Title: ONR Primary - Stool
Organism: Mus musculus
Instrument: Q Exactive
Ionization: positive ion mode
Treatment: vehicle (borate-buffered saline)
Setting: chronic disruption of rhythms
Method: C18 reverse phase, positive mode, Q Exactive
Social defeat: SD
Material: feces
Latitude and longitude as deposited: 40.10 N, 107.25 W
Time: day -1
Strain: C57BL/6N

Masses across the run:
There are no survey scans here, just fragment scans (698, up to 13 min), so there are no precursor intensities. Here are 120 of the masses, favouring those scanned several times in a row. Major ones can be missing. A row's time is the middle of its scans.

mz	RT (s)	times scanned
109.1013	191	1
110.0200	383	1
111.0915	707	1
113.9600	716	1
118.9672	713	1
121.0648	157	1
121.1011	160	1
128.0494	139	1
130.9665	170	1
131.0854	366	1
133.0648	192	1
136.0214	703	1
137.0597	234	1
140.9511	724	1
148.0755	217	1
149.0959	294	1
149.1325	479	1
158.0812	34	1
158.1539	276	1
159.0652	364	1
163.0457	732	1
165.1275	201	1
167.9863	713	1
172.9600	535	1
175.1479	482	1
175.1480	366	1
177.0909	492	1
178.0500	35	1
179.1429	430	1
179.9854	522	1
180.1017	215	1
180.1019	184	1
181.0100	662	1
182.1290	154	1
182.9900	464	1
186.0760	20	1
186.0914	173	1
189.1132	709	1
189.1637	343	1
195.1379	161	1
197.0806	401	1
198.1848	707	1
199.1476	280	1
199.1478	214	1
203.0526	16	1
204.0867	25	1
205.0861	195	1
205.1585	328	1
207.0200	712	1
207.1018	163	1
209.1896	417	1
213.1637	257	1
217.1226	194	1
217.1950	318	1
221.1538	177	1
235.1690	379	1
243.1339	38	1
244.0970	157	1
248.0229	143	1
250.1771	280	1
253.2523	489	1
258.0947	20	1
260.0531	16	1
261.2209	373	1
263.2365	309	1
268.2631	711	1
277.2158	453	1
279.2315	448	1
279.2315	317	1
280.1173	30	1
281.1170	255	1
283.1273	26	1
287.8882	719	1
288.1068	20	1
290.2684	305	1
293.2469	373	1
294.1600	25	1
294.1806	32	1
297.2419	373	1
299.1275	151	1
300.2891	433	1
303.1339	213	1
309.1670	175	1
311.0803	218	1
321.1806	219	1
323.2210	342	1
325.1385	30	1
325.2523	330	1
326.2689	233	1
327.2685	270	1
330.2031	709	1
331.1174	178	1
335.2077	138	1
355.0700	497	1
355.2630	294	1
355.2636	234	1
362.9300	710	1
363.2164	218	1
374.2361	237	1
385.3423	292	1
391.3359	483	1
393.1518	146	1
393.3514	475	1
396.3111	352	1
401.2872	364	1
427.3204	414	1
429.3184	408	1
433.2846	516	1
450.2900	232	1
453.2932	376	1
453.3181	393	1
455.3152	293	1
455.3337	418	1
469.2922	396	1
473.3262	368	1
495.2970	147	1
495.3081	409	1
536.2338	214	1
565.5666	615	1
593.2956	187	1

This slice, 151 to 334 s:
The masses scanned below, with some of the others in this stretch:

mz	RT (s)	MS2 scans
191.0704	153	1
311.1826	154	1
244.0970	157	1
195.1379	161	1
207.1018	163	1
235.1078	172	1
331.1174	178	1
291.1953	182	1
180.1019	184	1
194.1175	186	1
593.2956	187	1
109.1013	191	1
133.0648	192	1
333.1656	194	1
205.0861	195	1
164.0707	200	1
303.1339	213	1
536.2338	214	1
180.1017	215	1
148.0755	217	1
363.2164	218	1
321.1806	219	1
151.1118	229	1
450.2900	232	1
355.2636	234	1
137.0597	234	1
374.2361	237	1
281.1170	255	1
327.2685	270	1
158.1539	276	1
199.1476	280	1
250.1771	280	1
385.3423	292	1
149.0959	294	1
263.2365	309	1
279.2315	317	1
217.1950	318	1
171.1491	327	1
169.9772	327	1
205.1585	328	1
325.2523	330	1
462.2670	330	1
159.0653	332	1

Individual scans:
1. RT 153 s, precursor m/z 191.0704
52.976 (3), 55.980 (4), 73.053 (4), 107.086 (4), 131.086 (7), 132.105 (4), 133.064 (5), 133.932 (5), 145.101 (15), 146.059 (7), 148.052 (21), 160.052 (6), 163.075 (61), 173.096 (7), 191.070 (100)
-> Best structure, with high confidence: 3,4-Dimethoxycinnamic acid, COc1ccc(C=CC(=O)O)cc1OC (C11H12O4, [M+H-H2O]+).
Peak assignments:
  191.070: C11H11O3+ (precursor)
  163.075: C10H11O2+ (loss of CO)
  148.052: C9H8O2+•
  133.064: C9H9O+ (loss of C2H2O2)
  107.086: C8H11+ (loss of C3O3)
Ranked candidates for C11H12O4 [M+H-H2O]+:
  3,4-Dimethoxycinnamic acid, COc1ccc(C=CC(=O)O)cc1OC: 91%
  something else: 9%

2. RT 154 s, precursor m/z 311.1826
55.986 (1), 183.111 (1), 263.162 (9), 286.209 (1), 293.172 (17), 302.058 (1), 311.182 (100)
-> Ion formula C15H28NaO5+; adduct and structure open.
Peak assignments:
  311.182: C15H28NaO5+ (precursor)
  293.172: C15H26NaO4+ (loss of H2O)
  263.162: C14H24NaO3+ (loss of CH4O2)

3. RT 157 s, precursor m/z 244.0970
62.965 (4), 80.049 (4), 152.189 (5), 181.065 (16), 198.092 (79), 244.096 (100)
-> Ion C14H14NO3+, likely [M+H]+ of C14H13NO3; structure open.
Peak assignments:
  244.096: C14H14NO3+ (precursor)
  198.092: C13H12NO+ (loss of CH2O2)
  181.065: C13H9O+ (loss of CH5NO2)
  80.049: C5H6N+ (loss of C9H8O3)

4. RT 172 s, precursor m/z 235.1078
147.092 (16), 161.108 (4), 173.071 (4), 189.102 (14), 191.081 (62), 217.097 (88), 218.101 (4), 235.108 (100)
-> Ion formula C12H15N2O3+; adduct and structure open.
Peak assignments:
  235.108: C12H15N2O3+ (precursor)
  217.097: C12H13N2O2+ (loss of H2O)
  191.081: C10H11N2O2+ (loss of C2H4O)
  189.102: C11H13N2O+ (loss of CH2O2)
  173.071: C10H9N2O+ (loss of C2H6O2)
  161.108: C10H13N2+ (loss of C2H2O3)
  147.092: C9H11N2+ (loss of C3H4O3)

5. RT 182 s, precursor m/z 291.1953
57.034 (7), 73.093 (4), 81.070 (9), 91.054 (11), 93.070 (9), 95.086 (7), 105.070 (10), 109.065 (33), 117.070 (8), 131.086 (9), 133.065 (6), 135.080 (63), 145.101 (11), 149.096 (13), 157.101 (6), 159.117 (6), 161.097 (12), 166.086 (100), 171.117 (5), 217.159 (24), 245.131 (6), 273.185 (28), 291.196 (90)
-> Ion formula C18H27O3+; adduct and structure open. A better scan would help confirm this.
Peak assignments:
  291.196: C18H27O3+ (precursor)
  273.185: C18H25O2+ (loss of H2O)
  217.159: C15H21O+ (loss of C3H6O2)
  171.117: C13H15+ (loss of C5H12O3)
  161.097: C11H13O+ (loss of C7H14O2)
  159.117: C12H15+ (loss of C6H12O3)
  157.101: C12H13+ (loss of C6H14O3)
  149.096: C10H13O+ (loss of C8H14O2)
  145.101: C11H13+ (loss of C7H14O3)
  135.080: C9H11O+ (loss of C9H16O2)
  133.065: C9H9O+ (loss of C9H18O2)
  131.086: C10H11+ (loss of C8H16O3)
  117.070: C9H9+ (loss of C9H18O3)
  109.065: C7H9O+ (loss of C11H18O2)
  105.070: C8H9+ (loss of C10H18O3)
  95.086: C7H11+ (loss of C11H16O3)
  93.070: C7H9+ (loss of C11H18O3)
  91.054: C7H7+
  81.070: C6H9+
  57.034: C3H5O+

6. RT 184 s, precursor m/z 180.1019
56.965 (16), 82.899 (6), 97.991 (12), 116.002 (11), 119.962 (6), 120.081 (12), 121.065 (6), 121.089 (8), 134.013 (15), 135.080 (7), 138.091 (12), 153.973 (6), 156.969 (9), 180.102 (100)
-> Ion formula C10H14NO2+; adduct and structure open. A better scan would help confirm this.

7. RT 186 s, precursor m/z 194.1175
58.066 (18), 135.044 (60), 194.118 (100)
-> Tentatively (4-carboxyphenyl)methyl-trimethylazanium, C[N+](C)(C)Cc1ccc(C(=O)O)cc1 (C11H16NO2, [M]+).
Peak assignments:
  194.118: C11H16NO2+ (precursor)
  135.044: C8H7O2+ (loss of C3H9N)
  58.066: C3H8N+ (loss of C8H8O2)
Ranked candidates for C11H16NO2 [M]+:
  (4-carboxyphenyl)methyl-trimethylazanium, C[N+](C)(C)Cc1ccc(C(=O)O)cc1: 58%
  (3-carboxyphenyl)methyl-trimethylazanium, C[N+](C)(C)Cc1cccc(C(=O)O)c1: 6%
  something else: 36%

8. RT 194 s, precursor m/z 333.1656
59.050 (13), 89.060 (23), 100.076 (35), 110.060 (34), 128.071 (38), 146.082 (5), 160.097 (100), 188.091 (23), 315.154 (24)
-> Ion C14H25N2O7+, likely [M+H]+ of C14H24N2O7; structure open.
Peak assignments:
  315.154: C14H23N2O6+ (loss of H2O)
  188.091: C8H14NO4+ (loss of C6H11NO3)
  160.097: C7H14NO3+ (loss of C7H11NO4)
  146.082: C6H12NO3+ (loss of C8H13NO4)
  128.071: C6H10NO2+
  110.060: C6H8NO+
  100.076: C5H10NO+
  89.060: C4H9O2+
  59.050: C3H7O+

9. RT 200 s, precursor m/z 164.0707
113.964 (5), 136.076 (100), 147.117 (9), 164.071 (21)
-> Ion formula C9H10NO2+; adduct and structure open.
Peak assignments:
  164.071: C9H10NO2+ (precursor)
  136.076: C8H10NO+ (loss of CO)

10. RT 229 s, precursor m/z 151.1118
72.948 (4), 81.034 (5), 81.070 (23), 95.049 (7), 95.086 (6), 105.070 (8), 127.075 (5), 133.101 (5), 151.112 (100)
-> Ion formula C10H15O+; adduct and structure open.
Peak assignments:
  151.112: C10H15O+ (precursor)
  133.101: C10H13+ (loss of H2O)
  105.070: C8H9+ (loss of C2H6O)
  95.086: C7H11+ (loss of C3H4O)
  95.049: C6H7O+ (loss of C4H8)
  81.070: C6H9+ (loss of C4H6O)
  81.034: C5H5O+ (loss of C5H10)

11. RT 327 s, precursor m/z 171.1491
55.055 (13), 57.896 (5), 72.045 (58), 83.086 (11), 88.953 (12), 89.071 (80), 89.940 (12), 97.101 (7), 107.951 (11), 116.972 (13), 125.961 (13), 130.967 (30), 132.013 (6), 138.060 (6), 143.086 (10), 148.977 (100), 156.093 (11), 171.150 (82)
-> Tentative composition C9H19N2O+.

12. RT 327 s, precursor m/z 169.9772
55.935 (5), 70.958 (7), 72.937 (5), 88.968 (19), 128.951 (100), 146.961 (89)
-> Reads as inorganic or metal-containing ion.

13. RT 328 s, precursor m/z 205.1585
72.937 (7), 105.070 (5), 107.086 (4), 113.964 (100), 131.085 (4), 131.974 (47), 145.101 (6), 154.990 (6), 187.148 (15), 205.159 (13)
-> Ion formula C14H21O+; adduct and structure open. Much of the strong signal is not assigned to this ion.

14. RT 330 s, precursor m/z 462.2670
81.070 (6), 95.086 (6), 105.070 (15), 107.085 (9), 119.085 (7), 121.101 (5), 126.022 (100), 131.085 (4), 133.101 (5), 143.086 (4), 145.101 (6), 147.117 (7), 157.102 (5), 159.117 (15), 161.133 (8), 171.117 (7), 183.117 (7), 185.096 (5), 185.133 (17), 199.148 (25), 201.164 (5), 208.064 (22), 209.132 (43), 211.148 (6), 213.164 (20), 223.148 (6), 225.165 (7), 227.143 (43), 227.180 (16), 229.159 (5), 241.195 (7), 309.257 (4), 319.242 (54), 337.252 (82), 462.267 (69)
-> Tentative composition C26H40NO4S+.
Peak assignments:
  462.267: C26H40NO4S+ (precursor)
  337.252: C24H33O+ (loss of C2H7NO3S)
  319.242: C24H31+
  309.257: C23H33+ (loss of C3H7NO4S)
  241.195: C18H25+
  229.159: C16H21O+
  227.180: C17H23+
  227.143: C16H19O+
  223.148: C17H19+
  213.164: C16H21+
  211.148: C16H19+
  209.132: C16H17+
  208.064: C7H14NO4S+
  201.164: C15H21+
  199.148: C15H19+
  185.133: C14H17+
  185.096: C13H13O+
  183.117: C14H15+
  171.117: C13H15+
  161.133: C12H17+
  159.117: C12H15+
  157.102: C12H13+
  147.117: C11H15+
  145.101: C11H13+
  143.086: C11H11+
  133.101: C10H13+
  131.085: C10H11+
  126.022: C2H8NO3S+
  121.101: C9H13+
  119.085: C9H11+
  107.085: C8H11+
  105.070: C8H9+
  95.086: C7H11+
  81.070: C6H9+

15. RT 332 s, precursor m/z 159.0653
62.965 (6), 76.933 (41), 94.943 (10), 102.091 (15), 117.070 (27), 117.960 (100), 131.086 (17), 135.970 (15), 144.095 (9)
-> Reads as inorganic or metal-containing ion. A better scan would help confirm this.

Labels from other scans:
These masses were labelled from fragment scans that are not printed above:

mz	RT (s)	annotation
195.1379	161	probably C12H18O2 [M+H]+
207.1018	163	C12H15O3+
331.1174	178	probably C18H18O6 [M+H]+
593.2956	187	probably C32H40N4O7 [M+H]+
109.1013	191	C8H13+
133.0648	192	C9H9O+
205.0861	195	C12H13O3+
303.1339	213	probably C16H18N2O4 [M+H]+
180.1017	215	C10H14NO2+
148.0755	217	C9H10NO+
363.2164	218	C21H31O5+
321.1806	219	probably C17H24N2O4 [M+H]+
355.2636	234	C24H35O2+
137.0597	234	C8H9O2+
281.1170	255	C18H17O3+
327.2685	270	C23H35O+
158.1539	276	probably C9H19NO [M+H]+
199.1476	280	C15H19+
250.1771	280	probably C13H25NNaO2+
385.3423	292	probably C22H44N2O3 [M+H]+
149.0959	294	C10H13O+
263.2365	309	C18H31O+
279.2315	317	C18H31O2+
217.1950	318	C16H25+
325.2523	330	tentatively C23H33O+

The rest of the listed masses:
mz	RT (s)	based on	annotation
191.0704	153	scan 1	3,4-Dimethoxycinnamic acid, C11H12O4 [M+H-H2O]+
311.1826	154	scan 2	C15H28NaO5+
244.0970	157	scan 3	probably C14H13NO3 [M+H]+
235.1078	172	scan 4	C12H15N2O3+
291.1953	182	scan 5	probably C18H27O3+
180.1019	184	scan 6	probably C10H14NO2+
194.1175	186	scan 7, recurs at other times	tentatively (4-carboxyphenyl)methyl-trimethylazanium, C11H16NO2 [M]+, usually a lab contaminant (perhaps background, or a peak's tail)
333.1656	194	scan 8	probably C14H24N2O7 [M+H]+
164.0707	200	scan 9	C9H10NO2+
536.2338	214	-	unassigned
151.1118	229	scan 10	C10H15O+
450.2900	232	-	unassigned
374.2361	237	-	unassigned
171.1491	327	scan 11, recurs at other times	tentatively C9H19N2O+ (perhaps background, or a peak's tail)
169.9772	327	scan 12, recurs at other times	probably an inorganic or metal-containing ion (perhaps background, or a peak's tail)
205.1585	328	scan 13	probably C14H21O+ (the spectrum may be mixed)
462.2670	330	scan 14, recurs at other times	tentatively C26H40NO4S+ (perhaps background, or a peak's tail)
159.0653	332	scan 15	probably an inorganic or metal-containing ion